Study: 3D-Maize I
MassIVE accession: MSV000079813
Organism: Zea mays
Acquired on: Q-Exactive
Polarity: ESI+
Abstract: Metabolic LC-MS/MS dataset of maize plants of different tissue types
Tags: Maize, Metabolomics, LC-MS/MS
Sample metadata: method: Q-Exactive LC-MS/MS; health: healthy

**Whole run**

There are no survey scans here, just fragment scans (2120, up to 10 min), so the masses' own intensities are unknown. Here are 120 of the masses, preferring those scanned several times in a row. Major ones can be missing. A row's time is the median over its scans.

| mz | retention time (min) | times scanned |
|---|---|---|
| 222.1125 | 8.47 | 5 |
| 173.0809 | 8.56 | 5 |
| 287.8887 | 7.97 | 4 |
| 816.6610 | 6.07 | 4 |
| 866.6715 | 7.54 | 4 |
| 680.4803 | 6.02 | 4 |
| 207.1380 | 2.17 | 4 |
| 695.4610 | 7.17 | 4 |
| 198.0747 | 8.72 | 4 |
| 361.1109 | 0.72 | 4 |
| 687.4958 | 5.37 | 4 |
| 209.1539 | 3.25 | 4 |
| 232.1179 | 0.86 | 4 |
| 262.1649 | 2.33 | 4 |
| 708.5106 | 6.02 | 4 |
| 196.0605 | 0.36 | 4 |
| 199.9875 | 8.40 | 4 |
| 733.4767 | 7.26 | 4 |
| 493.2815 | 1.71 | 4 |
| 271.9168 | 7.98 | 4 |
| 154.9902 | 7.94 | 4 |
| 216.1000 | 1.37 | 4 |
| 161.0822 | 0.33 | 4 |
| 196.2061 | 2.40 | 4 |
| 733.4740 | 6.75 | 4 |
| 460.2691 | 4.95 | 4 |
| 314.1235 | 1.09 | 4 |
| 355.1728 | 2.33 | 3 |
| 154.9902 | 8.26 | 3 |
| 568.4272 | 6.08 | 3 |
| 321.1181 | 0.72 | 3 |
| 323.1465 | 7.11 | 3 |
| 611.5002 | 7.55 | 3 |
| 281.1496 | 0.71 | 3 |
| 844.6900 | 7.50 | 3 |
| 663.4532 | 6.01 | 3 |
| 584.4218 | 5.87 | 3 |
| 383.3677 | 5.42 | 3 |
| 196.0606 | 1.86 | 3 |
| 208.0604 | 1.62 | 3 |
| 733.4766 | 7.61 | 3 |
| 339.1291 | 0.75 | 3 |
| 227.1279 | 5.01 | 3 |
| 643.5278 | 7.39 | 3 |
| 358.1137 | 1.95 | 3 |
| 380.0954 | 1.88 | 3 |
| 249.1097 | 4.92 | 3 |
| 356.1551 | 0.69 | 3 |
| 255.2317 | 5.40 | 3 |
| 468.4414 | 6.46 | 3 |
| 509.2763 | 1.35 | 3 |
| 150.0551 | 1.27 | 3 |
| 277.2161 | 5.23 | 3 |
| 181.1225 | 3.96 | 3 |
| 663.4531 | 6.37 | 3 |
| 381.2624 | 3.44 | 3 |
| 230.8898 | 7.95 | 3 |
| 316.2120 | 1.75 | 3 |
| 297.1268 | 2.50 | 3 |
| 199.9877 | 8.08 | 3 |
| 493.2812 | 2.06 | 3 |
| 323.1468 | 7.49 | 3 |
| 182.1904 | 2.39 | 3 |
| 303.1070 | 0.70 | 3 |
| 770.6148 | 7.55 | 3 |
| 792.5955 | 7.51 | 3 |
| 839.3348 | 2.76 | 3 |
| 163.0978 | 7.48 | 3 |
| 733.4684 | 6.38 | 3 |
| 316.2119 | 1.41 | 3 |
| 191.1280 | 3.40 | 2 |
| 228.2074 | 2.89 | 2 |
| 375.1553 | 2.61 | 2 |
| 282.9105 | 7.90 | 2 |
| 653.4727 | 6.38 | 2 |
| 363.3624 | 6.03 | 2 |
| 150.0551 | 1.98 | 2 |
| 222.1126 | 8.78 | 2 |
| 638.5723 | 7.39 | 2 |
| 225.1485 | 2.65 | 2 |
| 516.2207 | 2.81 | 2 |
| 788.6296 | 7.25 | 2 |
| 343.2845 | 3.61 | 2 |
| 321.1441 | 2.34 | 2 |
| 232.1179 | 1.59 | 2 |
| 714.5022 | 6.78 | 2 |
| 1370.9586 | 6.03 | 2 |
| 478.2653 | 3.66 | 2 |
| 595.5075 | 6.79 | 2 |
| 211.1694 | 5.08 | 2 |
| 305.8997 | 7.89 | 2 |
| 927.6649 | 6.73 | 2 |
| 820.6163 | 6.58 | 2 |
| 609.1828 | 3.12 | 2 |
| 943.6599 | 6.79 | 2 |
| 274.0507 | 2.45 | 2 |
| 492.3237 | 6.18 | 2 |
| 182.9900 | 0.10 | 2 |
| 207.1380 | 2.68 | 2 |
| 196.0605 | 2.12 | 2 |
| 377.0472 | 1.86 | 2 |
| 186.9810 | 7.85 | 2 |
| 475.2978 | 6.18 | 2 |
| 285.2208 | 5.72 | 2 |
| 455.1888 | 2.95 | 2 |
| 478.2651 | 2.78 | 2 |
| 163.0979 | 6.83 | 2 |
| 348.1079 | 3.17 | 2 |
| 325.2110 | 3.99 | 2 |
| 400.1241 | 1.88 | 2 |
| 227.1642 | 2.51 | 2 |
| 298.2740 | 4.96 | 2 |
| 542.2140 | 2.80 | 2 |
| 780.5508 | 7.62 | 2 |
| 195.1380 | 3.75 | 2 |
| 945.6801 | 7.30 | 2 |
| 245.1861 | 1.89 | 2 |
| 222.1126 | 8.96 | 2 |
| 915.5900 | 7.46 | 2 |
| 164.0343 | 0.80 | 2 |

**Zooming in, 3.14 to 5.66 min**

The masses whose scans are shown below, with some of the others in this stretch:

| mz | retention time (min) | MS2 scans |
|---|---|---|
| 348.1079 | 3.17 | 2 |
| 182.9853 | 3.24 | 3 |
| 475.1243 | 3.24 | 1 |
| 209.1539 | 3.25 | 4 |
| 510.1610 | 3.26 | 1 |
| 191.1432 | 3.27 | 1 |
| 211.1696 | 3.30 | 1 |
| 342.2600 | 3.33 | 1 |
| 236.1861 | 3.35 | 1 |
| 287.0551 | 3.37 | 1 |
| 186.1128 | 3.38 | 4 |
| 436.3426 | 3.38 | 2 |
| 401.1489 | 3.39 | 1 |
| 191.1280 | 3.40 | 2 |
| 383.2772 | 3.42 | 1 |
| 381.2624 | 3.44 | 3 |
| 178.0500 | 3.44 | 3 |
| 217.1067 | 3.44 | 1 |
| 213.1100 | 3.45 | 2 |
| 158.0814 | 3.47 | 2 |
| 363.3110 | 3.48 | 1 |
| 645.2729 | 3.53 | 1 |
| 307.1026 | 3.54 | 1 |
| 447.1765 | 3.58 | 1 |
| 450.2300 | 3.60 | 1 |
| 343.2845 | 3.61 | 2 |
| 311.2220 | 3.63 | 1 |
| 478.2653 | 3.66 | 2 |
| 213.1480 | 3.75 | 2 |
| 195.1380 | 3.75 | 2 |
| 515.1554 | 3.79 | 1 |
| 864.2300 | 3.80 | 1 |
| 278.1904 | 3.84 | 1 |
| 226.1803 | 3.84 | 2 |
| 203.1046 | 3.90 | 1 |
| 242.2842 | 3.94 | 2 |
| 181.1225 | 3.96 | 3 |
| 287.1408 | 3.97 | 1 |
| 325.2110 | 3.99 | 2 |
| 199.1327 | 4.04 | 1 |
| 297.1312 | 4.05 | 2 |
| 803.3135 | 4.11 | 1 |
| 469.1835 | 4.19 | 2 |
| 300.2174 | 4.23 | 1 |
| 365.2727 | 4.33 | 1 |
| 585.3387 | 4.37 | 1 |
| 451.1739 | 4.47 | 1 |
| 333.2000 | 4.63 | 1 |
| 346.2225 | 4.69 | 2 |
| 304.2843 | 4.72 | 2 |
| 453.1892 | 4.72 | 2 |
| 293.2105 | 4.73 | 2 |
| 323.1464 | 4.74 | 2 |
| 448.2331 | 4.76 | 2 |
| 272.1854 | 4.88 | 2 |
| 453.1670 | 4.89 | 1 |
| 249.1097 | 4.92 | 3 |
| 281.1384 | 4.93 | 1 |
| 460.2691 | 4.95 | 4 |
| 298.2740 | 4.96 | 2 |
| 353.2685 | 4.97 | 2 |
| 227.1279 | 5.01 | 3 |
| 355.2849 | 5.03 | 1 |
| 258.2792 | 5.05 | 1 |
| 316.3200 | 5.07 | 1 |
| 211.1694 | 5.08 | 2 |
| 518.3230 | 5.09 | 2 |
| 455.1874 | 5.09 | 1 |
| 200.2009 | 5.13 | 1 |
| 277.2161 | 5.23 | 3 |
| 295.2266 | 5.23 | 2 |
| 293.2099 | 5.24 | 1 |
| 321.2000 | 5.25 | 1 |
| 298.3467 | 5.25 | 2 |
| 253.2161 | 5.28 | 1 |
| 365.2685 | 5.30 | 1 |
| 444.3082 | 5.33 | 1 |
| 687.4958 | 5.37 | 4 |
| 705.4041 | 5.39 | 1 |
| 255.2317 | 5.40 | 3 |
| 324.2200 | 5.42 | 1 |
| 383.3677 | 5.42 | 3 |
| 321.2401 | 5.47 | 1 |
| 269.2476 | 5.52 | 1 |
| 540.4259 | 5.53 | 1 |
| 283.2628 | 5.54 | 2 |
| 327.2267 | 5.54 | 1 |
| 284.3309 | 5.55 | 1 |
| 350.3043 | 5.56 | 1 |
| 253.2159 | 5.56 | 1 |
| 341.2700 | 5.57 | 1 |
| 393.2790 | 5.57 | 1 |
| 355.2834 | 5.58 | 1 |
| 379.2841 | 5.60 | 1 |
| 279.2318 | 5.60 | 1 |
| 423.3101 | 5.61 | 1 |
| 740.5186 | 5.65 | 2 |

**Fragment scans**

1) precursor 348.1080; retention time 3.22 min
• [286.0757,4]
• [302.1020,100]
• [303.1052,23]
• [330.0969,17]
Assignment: Ranked ion formulas (unconfirmed): C17H18NO7+ 0.96. Top candidate: [M+H]+ of C17H17NO7. If C17H18NO7+: assigned product ions: 330.0969 C17H16NO6+, 302.1020 C16H16NO5+. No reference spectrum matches.

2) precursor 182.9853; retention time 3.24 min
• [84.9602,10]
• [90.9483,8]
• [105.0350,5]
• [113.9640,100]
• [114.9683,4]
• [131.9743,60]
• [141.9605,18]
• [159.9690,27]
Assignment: Reads as inorganic or metal-containing ion.

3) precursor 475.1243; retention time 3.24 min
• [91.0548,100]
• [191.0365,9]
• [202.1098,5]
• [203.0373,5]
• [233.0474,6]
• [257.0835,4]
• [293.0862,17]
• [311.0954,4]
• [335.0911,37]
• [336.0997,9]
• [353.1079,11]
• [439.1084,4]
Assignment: Small ions: 91.0548 C7H7+. Formula: undetermined. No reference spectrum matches.

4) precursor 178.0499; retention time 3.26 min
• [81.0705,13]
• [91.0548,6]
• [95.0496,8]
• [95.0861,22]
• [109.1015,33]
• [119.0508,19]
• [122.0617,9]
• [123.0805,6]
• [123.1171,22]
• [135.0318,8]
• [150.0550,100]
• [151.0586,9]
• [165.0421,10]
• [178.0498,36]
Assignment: Likely formula C9H7NO3 ([M+H]+, ion C9H8NO3+). A better scan would help confirm this.
Candidates, with the chance of each: 7% 5-Methoxyisatin, COc1ccc2c(c1)C(=O)C(=O)N2 as [M+H]+ | 3% 2-Hydroxy-7-methoxy-2H-1,4-benzoxazin-3(4H)-one, COc1ccc2c(c1)OC(O)C(=O)N2 as [M+H-H2O]+ | 90% other
Fragment ions: 178.0498 C9H8NO3+ (precursor) | 165.0421 C8H7NO3+• | 150.0550 C8H8NO2+ (CO lost) | 95.0496 C6H7O+ (C3HNO2 lost) | 91.0548 C7H7+ (C2HNO3 lost)

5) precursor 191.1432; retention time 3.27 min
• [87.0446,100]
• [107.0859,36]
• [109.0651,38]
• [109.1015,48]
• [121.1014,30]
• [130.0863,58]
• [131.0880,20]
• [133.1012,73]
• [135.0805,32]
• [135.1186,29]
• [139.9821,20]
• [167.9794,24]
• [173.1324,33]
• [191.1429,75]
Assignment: The ion is C13H19O+.
Candidates for C13H18O [M+H]+, with the chance of each: 15% 4-(2,6,6-trimethylcyclohex-2-en-1-ylidene)but-3-en-2-one, CC(=O)C=C=C1C(C)=CCCC1(C)C | 4% 4-(2,4,4-trimethylcyclohexa-1,5-dien-1-yl)but-3-en-2-one, CC(=O)C=CC1=C(C)CC(C)(C)C=C1 | 81% other
Fragment ions: 191.1429 C13H19O+ (precursor) | 173.1324 C13H17+ (H2O lost) | 135.0805 C9H11O+ (C4H8 lost) | 133.1012 C10H13+ (C3H6O lost) | 121.1014 C9H13+ (C4H6O lost) | 109.1015 C8H13+ (C5H6O lost) | 109.0651 C7H9O+ (C6H10 lost) | 107.0859 C8H11+ (C5H8O lost)

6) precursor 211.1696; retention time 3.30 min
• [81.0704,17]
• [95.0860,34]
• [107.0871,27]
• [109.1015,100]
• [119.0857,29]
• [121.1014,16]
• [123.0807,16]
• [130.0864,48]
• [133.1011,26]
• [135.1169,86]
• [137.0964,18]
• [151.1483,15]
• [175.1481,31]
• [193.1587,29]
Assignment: Likely formula C13H22O2 ([M+H]+, ion C13H23O2+).
Fragment ions: 193.1587 C13H21O+ (H2O lost) | 175.1481 C13H19+ (2 H2O lost) | 151.1483 C11H19+ (C2H4O2 lost) | 137.0964 C9H13O+ (C4H10O lost) | 135.1169 C10H15+ (C3H8O2 lost) | 133.1011 C10H13+ | 123.0807 C8H11O+ (C5H12O lost) | 121.1014 C9H13+ (C4H10O2 lost) | 109.1015 C8H13+ (C5H10O2 lost) | 95.0860 C7H11+ (C6H12O2 lost) | 81.0704 C6H9+ (C7H14O2 lost)

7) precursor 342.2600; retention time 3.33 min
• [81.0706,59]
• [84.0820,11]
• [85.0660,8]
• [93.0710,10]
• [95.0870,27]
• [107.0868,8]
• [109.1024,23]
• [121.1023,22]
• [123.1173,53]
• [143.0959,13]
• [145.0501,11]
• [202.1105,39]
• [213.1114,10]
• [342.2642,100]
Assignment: Small ions: 123.1173 C9H15+, 121.1023 C9H13+, 93.0710 C7H9+, 81.0706 C6H9+. Formula: undetermined. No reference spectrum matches.

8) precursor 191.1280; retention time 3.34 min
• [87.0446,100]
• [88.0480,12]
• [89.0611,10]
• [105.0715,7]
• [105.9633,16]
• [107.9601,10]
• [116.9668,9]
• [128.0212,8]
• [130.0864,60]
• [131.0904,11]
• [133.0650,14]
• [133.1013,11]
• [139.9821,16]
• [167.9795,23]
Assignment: Likely formula C9H18O4 ([M+H]+, ion C9H19O4+). Some main peaks are unassigned, so the spectrum may be mixed.

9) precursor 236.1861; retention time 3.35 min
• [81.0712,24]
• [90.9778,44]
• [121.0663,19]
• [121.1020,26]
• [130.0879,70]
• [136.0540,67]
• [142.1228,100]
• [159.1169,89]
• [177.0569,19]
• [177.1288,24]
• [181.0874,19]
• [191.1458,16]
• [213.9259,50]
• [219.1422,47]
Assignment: Formula: undetermined. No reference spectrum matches.

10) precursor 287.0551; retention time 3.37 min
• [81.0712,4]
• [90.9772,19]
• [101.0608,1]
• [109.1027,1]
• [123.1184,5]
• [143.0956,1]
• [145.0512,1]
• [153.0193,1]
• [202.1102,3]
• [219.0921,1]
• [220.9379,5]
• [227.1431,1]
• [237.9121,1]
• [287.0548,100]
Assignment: Reads as inorganic or metal-containing ion.

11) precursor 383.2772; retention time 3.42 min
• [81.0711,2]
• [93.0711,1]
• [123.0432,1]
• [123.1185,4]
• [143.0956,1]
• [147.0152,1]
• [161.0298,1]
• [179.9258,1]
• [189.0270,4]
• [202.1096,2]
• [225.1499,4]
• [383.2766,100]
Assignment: Ion formula probably C20H40NaO5+. Another ion of the same compound would help confirm this.

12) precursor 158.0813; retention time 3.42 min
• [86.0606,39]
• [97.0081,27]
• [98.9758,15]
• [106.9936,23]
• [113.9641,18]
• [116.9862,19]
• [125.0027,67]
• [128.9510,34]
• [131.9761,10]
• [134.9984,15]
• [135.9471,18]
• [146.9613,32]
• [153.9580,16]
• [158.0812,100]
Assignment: The ion is C7H12NO3+. Another ion of the same compound would help confirm this. Some main peaks are unassigned, so the spectrum may be mixed.

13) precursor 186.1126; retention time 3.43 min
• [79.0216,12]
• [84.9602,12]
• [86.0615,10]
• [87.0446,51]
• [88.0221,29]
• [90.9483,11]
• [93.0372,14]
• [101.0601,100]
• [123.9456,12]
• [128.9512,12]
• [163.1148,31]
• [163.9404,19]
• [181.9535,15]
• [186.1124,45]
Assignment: Ion formula probably C9H16NO3+.

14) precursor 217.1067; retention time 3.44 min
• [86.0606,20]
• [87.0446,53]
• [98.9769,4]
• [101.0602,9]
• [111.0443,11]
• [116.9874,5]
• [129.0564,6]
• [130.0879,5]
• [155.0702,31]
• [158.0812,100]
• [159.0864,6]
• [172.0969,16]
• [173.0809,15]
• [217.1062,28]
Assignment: Tentatively Azimexon, CC(C)(N1CC1C#N)N1CC1C(N)=O (C9H14N4O, [M+Na]+). This spectrum alone may not be enough to confirm it.
Candidates for C9H14N4O [M+Na]+, with the chance of each: 51% Azimexon, CC(C)(N1CC1C#N)N1CC1C(N)=O | 49% other
Fragment ions: 217.1062 C9H14N4NaO+ (precursor) | 173.0809 C7H10N4Na+ (C2H4O lost) | 158.0812 C8H11N2Na+• | 86.0606 C4H8NO+ (C5H6N3Na lost)

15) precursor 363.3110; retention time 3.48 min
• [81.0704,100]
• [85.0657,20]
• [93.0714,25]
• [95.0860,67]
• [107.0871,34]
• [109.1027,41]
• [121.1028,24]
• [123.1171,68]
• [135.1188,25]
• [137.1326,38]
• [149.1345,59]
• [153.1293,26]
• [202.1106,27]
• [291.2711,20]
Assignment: Likely formula C20H42O5 ([M+H]+, ion C20H43O5+).
Fragment ions: 137.1326 C10H17+ | 123.1171 C9H15+ | 95.0860 C7H11+ | 85.0657 C5H9O+ | 81.0704 C6H9+

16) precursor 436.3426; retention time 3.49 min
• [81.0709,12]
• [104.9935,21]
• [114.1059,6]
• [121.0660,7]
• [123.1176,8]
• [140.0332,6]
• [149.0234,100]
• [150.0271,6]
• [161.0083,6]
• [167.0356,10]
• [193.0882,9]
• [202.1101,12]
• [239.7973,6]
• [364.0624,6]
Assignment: Ion formula probably C26H46NO4+.
Candidates for C26H42O4 [M+NH4]+, with the chance of each: 13% Dinonyl phthalate, CCCCCCCCCOC(=O)c1ccccc1C(=O)OCCCCCCCCC | 7% 2-octadecoxycarbonylbenzoic acid, CCCCCCCCCCCCCCCCCCOC(=O)c1ccccc1C(=O)O | 7% bis(2-ethylheptyl) benzene-1,2-dicarboxylate, CCCCCC(CC)COC(=O)c1ccccc1C(=O)OCC(CC)CCCCC | 6% Octyl decyl phthalate, CCCCCCCCCCOC(=O)c1ccccc1C(=O)OCCCCCCCC | 3% 2-(16-methylheptadecan-7-yloxycarbonyl)benzoic acid, CCCCCCC(CCCCCCCCC(C)C)OC(=O)c1ccccc1C(=O)O | 64% other
Fragment ions: 149.0234 C8H5O3+ | 123.1176 C9H15+ | 121.0660 C8H9O+ | 81.0709 C6H9+

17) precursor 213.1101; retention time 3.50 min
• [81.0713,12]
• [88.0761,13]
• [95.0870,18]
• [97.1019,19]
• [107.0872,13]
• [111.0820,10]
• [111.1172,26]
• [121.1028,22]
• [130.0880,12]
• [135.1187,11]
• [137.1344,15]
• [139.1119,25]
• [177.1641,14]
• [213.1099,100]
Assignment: Appears at about the same time as scan 8, and together they fit one molecule, C9H18O4, as [M+H]+ there and [M+Na]+ here. So this ion is probably C9H18NaO4+.

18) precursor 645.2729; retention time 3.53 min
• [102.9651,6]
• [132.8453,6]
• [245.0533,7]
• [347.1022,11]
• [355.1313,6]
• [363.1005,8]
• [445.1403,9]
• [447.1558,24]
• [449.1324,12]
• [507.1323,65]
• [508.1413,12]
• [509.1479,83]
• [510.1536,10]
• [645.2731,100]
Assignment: Ion formula probably C28H46NaO15+. A better scan would help confirm this.
Fragment ions: 645.2731 C28H46NaO15+ (precursor) | 509.1479 C18H30NaO15+ (C10H16 lost) | 507.1323 C18H28NaO15+ (C10H18 lost) | 449.1324 C18H25O13+ (C10H21NaO2 lost)

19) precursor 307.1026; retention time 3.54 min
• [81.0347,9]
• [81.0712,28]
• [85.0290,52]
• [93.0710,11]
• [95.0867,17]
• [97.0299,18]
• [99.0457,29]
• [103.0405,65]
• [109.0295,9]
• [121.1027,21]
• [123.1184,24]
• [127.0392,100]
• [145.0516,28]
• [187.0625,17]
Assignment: The ion is C12H19O9+. Another ion of the same compound would help confirm this.

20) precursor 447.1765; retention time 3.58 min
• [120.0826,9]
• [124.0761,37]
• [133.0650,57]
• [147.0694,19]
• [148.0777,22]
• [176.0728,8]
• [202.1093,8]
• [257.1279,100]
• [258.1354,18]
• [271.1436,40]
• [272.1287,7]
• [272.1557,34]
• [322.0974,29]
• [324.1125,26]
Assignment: Reads as metal adduct ion.

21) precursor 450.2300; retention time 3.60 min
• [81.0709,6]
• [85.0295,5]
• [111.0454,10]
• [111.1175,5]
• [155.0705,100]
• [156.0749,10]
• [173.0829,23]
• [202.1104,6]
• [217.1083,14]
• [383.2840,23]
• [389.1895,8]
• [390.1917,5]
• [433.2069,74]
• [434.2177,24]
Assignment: [M+NH4]+ of C20H32O10, probably 1,4,7,14,17,20-hexaoxacyclohexacosane-8,13,21,26-tetrone, O=C1CCCCC(=O)OCCOCCOC(=O)CCCCC(=O)OCCOCCO1.
Candidates for C20H32O10 [M+NH4]+, with the chance of each: 71% 1,4,7,14,17,20-hexaoxacyclohexacosane-8,13,21,26-tetrone, O=C1CCCCC(=O)OCCOCCOC(=O)CCCCC(=O)OCCOCCO1 | 29% other
Fragment ions: 434.2177 C20H34O10+• | 433.2069 C20H33O10+ (NH3 lost) | 217.1083 C10H17O5+ | 155.0705 C8H11O3+ | 111.1175 C8H15+ | 85.0295 C4H5O2+ | 81.0709 C6H9+

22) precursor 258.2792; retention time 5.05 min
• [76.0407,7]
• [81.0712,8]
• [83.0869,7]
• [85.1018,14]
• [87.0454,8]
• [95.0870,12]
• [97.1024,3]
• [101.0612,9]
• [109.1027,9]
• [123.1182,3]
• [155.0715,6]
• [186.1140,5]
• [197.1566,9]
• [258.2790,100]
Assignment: Ion formula probably C16H36NO+.

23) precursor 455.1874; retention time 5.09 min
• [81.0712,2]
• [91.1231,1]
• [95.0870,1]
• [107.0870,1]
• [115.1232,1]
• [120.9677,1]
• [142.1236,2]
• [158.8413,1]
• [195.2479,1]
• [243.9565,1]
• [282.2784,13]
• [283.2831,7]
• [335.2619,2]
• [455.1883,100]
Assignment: Small ions: 142.1236 C8H16NO+, 115.1232 C6H15N2+. Formula: undetermined. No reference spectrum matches.

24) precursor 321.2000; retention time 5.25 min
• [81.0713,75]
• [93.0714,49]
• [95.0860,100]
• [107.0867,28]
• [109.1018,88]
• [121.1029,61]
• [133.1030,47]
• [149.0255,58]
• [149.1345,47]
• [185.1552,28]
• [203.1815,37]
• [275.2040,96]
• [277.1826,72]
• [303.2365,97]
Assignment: Small ions: 109.1018 C8H13+, 95.0860 C7H11+. Formula: undetermined. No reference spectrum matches.

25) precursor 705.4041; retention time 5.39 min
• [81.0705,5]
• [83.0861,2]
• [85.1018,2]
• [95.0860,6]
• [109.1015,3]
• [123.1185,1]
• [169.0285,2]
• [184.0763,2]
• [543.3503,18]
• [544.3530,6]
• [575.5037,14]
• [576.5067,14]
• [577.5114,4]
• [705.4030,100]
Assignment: The ion is C33H62NaO14+. A better scan would help confirm this.

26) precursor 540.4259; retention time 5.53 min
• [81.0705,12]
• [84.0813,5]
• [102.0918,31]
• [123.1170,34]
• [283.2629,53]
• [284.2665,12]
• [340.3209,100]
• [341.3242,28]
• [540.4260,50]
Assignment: Likely formula C31H57NO6 ([M+H]+, ion C31H58NO6+). Class: Fatty Acyls.
Candidates for C31H57NO6 [M+H]+, with the chance of each: 23% CCCCCCCCCCCCCCCC(=O)OCCN1C(C)(C)CC(OC(=O)CCC(=O)O)CC1(C)C (in silico) | 77% other
Fragment ions: 540.4260 C31H58NO6+ (precursor) | 340.3209 C21H42NO2+ | 283.2629 C18H35O2+ | 123.1170 C9H15+ | 102.0918 C5H12NO+ | 84.0813 C5H10N+ | 81.0705 C6H9+

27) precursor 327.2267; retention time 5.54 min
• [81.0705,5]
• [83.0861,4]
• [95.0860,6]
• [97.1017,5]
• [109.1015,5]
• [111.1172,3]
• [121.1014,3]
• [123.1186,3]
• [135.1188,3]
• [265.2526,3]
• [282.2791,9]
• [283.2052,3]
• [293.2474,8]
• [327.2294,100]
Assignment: Small ions: 121.1014 C9H13+, 111.1172 C8H15+, 109.1015 C8H13+, 97.1017 C7H13+, 95.0860 C7H11+, 83.0861 C6H11+, 81.0705 C6H9+. Formula: undetermined. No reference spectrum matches.

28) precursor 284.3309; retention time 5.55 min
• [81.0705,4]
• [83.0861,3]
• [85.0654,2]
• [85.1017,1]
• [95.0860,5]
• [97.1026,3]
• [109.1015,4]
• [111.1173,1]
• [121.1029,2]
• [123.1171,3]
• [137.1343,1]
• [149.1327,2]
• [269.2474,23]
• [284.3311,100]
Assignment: The ion is C19H42N+. A better scan would help confirm this.

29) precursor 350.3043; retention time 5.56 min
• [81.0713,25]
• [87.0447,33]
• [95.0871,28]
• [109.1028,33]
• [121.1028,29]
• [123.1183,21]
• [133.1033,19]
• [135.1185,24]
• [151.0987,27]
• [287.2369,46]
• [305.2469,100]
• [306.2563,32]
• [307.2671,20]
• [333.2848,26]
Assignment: The ion is C22H40NO2+.

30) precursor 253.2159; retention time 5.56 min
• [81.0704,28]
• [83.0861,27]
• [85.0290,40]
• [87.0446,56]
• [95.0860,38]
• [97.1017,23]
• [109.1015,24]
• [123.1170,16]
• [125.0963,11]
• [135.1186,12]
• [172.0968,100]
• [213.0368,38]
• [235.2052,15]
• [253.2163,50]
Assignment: The ion is C16H29O2+.
Fragment ions: 253.2163 C16H29O2+ (precursor) | 235.2052 C16H27O+ (H2O lost) | 125.0963 C8H13O+ (C8H16O lost) | 123.1170 C9H15+ (C7H14O2 lost) | 109.1015 C8H13+ (C8H16O2 lost) | 97.1017 C7H13+ (C9H16O2 lost) | 95.0860 C7H11+ (C9H18O2 lost) | 87.0446 C4H7O2+ (C12H22 lost) | 85.0290 C4H5O2+ (C12H24 lost) | 83.0861 C6H11+ (C10H18O2 lost) | 81.0704 C6H9+ (C10H20O2 lost)

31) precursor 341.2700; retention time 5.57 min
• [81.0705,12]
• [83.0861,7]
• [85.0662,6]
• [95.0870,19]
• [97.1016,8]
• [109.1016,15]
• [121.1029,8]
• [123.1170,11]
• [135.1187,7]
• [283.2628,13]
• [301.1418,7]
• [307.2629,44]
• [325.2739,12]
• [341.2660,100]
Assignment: Small ions: 123.1170 C9H15+, 109.1016 C8H13+, 97.1016 C7H13+, 83.0861 C6H11+, 81.0705 C6H9+. Formula: undetermined. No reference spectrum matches.

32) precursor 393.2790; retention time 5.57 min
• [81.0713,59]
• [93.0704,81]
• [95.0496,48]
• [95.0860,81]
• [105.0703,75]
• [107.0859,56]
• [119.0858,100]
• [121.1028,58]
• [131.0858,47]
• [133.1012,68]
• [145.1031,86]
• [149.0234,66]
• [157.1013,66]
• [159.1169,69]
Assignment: Likely formula C27H36O2 ([M+H]+, ion C27H37O2+).
Candidates for C27H36O2 [M+H]+, with the chance of each: 37% 3-hydroxy-10'-apo-alpha-carotenal, CC(C=CC=O)=CC=CC=C(C)C=CC=C(C)C=CC1C(C)=CC(O)CC1(C)C | 63% other
Fragment ions: 159.1169 C12H15+ | 157.1013 C12H13+ | 133.1012 C10H13+ | 131.0858 C10H11+ | 119.0858 C9H11+ | 107.0859 C8H11+ | 105.0703 C8H9+ | 95.0860 C7H11+ | 95.0496 C6H7O+ | 93.0704 C7H9+

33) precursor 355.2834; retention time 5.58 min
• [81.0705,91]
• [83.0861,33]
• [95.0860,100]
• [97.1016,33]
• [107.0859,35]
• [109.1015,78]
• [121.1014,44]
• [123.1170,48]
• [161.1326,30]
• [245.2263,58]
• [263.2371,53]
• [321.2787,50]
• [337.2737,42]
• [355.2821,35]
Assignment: Likely formula C21H38O4 ([M+H]+, ion C21H39O4+).
Fragment ions: 355.2821 C21H39O4+ (precursor) | 337.2737 C21H37O3+ (H2O lost) | 263.2371 C18H31O+ (C3H8O3 lost) | 245.2263 C18H29+ | 161.1326 C12H17+ | 123.1170 C9H15+ | 121.1014 C9H13+ | 109.1015 C8H13+ | 107.0859 C8H11+ | 97.1016 C7H13+ | 95.0860 C7H11+ | 83.0861 C6H11+ | 81.0705 C6H9+

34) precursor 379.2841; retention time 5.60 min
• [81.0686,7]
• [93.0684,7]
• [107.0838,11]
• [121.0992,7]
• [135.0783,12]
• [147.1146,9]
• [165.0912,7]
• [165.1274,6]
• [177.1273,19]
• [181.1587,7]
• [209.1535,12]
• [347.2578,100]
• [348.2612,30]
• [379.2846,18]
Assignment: Ion formula probably C23H39O4+. A better scan would help confirm this.
Candidates for C23H38O4 [M+H]+, with the chance of each: 9% CCC=CC=CC=CCCCCCCCCC1(C)CC(C)(CC(=O)O)OO1 | 7% COC1(OC)CCC2(C)C(CCC3C2CCC2(C)C(OC(C)=O)CCC32)C1 | 6% C=C1CCC2C(C)(COC(C)=O)CCCC2(C)C1CCC(C)CC(=O)OC | 78% other
Fragment ions: 379.2846 C23H39O4+ (precursor) | 347.2578 C22H35O3+ (CH4O lost) | 209.1535 C13H21O2+ (C10H18O2 lost) | 181.1587 C12H21O+ (C11H18O3 lost) | 177.1273 C12H17O+ | 165.1274 C11H17O+ | 165.0912 C10H13O2+

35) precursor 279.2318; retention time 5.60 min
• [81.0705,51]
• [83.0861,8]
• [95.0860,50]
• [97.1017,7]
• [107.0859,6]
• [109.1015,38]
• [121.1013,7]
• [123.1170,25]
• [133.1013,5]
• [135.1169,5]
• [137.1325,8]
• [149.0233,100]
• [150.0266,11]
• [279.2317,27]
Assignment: The ion is C18H31O2+. Class: Fatty Acyls.
Fragment ions: 279.2317 C18H31O2+ (precursor) | 137.1325 C10H17+ (C8H14O2 lost) | 135.1169 C10H15+ (C8H16O2 lost) | 133.1013 C10H13+ (C8H18O2 lost) | 123.1170 C9H15+ (C9H16O2 lost) | 121.1013 C9H13+ (C9H18O2 lost) | 109.1015 C8H13+ (C10H18O2 lost) | 107.0859 C8H11+ (C10H20O2 lost) | 97.1017 C7H13+ (C11H18O2 lost) | 95.0860 C7H11+ (C11H20O2 lost) | 83.0861 C6H11+ (C12H20O2 lost) | 81.0705 C6H9+ (C12H22O2 lost)

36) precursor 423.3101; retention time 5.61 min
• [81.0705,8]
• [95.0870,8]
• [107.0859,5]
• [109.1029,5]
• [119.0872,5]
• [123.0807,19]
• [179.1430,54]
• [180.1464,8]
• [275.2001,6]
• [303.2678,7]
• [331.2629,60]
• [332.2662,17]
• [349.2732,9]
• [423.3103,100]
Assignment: Likely formula C25H42O5 ([M+H]+, ion C25H43O5+).
Candidates for C25H42O5 [M+H]+, with the chance of each: 16% CCCCCc1oc(C=CCCCCCCCCC(=O)OCC(O)CO)c(C)c1C (in silico) | 84% other
Fragment ions: 423.3103 C25H43O5+ (precursor) | 349.2732 C22H37O3+ (C3H6O2 lost) | 331.2629 C22H35O2+ (C3H8O3 lost) | 303.2678 C21H35O+ (C4H8O4 lost) | 275.2001 C18H27O2+ (C7H16O3 lost) | 179.1430 C12H19O+ | 123.0807 C8H11O+ | 107.0859 C8H11+ | 81.0705 C6H9+

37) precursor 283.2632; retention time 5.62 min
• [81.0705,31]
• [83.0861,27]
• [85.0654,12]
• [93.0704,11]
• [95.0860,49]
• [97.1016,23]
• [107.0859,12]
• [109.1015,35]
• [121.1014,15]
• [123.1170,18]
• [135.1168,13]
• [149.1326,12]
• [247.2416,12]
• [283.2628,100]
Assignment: C18H34O2, [M+H]+: FA 18:1 or an isomer (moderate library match).
Fragment ions: 283.2628 C18H35O2+ (precursor) | 247.2416 C18H31+ (2 H2O lost) | 149.1326 C11H17+ | 135.1168 C10H15+ | 123.1170 C9H15+ (C9H20O2 lost) | 121.1014 C9H13+ | 109.1015 C8H13+ (C10H22O2 lost) | 107.0859 C8H11+ | 97.1016 C7H13+ (C11H22O2 lost) | 95.0860 C7H11+ (C11H24O2 lost) | 93.0704 C7H9+ | 85.0654 C5H9O+ (C13H26O lost) | 83.0861 C6H11+ | 81.0705 C6H9+

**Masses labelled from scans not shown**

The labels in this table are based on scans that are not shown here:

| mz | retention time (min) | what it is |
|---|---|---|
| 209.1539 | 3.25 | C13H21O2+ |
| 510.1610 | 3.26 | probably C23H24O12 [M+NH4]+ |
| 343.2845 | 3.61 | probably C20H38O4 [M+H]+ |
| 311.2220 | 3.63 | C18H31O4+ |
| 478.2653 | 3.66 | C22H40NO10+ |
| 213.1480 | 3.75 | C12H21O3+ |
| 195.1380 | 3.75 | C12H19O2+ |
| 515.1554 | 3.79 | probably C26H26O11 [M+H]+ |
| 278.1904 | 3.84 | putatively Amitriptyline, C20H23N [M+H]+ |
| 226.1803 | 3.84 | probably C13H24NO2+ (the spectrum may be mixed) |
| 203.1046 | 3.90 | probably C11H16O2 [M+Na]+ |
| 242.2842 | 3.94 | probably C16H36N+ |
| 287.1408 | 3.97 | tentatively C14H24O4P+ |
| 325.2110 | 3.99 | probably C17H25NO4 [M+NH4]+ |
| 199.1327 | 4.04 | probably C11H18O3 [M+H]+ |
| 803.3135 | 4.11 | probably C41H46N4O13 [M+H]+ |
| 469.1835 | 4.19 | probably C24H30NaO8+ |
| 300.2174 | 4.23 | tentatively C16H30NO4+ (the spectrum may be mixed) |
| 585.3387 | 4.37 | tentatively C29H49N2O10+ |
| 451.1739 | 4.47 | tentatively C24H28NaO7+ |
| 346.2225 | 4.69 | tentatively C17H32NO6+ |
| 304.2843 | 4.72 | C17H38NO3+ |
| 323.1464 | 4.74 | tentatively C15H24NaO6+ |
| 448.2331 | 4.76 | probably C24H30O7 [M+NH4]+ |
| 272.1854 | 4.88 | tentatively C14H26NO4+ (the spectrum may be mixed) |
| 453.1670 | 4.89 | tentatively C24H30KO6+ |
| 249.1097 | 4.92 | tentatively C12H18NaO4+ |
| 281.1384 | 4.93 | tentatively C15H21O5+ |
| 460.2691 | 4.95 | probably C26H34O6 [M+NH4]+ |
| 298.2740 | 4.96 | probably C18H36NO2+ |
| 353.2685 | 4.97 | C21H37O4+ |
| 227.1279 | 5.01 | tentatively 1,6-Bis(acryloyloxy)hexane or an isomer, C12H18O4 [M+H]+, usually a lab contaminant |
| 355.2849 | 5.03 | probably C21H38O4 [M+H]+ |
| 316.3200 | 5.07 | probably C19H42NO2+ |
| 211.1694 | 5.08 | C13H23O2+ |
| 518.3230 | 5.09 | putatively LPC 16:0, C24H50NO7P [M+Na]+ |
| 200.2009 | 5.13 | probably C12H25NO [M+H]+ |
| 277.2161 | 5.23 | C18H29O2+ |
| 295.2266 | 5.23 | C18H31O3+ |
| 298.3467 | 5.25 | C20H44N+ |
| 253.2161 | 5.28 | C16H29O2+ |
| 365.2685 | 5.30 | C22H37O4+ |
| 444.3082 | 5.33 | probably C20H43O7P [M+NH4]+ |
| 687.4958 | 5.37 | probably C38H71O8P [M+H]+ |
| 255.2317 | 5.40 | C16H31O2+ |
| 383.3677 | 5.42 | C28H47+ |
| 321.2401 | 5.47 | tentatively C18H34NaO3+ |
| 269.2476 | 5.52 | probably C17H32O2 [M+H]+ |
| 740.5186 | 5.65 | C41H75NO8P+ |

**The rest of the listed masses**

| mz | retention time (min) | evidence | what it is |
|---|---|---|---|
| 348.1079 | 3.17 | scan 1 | unassigned |
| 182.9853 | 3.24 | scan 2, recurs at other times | probably an inorganic or metal-containing ion (perhaps background, or a peak's tail) |
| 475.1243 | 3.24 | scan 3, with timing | probably [M+H-H2O]+ of the molecule that gives 510.1610 (C23H24O12) |
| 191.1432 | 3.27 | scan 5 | C13H19O+ |
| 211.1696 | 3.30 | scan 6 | probably C13H22O2 [M+H]+ |
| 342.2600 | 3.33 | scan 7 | unassigned |
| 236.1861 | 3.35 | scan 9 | unassigned |
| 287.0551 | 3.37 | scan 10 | probably an inorganic or metal-containing ion |
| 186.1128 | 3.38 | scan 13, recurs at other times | tentatively C9H16NO3+ (perhaps background, or a peak's tail) |
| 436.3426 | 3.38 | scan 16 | tentatively C26H46NO4+ |
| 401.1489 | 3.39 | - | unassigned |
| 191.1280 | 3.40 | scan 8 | probably C9H18O4 [M+H]+ (the spectrum may be mixed) |
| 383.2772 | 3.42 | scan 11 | tentatively C20H40NaO5+ |
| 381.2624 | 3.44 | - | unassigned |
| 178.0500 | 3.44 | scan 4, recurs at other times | probably C9H7NO3 [M+H]+ (perhaps background, or a peak's tail) |
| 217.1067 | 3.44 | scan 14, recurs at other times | tentatively Azimexon, C9H14N4O [M+Na]+ (perhaps background, or a peak's tail) |
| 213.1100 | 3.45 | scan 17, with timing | probably [M+Na]+ of the molecule that gives 191.1280 (C9H18O4) |
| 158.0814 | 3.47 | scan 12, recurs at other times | probably C7H12NO3+ (the spectrum may be mixed) (perhaps background, or a peak's tail) |
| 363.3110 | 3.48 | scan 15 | probably C20H42O5 [M+H]+ |
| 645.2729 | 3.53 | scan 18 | tentatively C28H46NaO15+ |
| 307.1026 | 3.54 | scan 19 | probably C12H19O9+ |
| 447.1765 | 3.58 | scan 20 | probably a metal adduct ion |
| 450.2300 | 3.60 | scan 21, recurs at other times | likely 1,4,7,14,17,20-hexaoxacyclohexacosane-8,13,21,26-tetrone, C20H32O10 [M+NH4]+, usually a lab contaminant (perhaps background, or a peak's tail) |
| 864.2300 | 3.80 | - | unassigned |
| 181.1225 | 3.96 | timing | probably [M+H-H2O]+ of the molecule that gives 199.1327 (C11H18O3) |
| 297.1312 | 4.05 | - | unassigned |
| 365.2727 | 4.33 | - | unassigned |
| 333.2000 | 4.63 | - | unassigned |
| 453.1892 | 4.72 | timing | probably [M+Na]+ of the molecule that gives 448.2331 (C24H30O7) |
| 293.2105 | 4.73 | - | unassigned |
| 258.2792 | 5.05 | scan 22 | tentatively C16H36NO+ |
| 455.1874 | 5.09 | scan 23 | unassigned |
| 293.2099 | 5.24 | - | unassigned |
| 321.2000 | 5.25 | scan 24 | unassigned |
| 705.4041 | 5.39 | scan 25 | probably C33H62NaO14+ |
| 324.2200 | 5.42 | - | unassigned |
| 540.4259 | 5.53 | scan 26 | probably C31H57NO6 [M+H]+ |
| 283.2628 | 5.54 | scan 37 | tentatively FA 18:1 or an isomer, C18H34O2 [M+H]+ |
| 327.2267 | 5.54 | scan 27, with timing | probably [M+2Na-H]+ of the molecule that gives 283.2628 (tentatively FA 18:1 or an isomer) |
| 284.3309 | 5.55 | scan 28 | probably C19H42N+ |
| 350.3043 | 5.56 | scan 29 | probably C22H40NO2+ |
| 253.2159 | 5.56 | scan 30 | C16H29O2+ |
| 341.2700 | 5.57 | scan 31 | unassigned |
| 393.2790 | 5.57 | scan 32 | probably C27H36O2 [M+H]+ |
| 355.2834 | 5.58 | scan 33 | probably C21H38O4 [M+H]+ |
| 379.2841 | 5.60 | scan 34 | tentatively C23H39O4+ |
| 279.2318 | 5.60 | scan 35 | C18H31O2+ |
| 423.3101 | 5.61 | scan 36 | probably C25H42O5 [M+H]+ |

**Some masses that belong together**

- At 3.26 min, 2 masses probably come from one molecule, C23H24O12: 510.1610 [M+NH4]+ and 475.1243 [M+H-H2O]+.
- At 3.40 min, 2 masses probably come from one molecule, C9H18O4: 191.1280 [M+H]+ and 213.1100 [M+Na]+.
- At 4.04 min, 2 masses probably come from one molecule, C11H18O3: 199.1327 [M+H]+ and 181.1225 [M+H-H2O]+.
- At 4.76 min, 2 masses probably come from one molecule, C24H30O7: 448.2331 [M+NH4]+ and 453.1892 [M+Na]+.
- At 5.54 min, 2 masses probably come from one molecule, tentatively FA 18:1 or an isomer (C18H34O2): 283.2628 [M+H]+ and 327.2267 [M+2Na-H]+.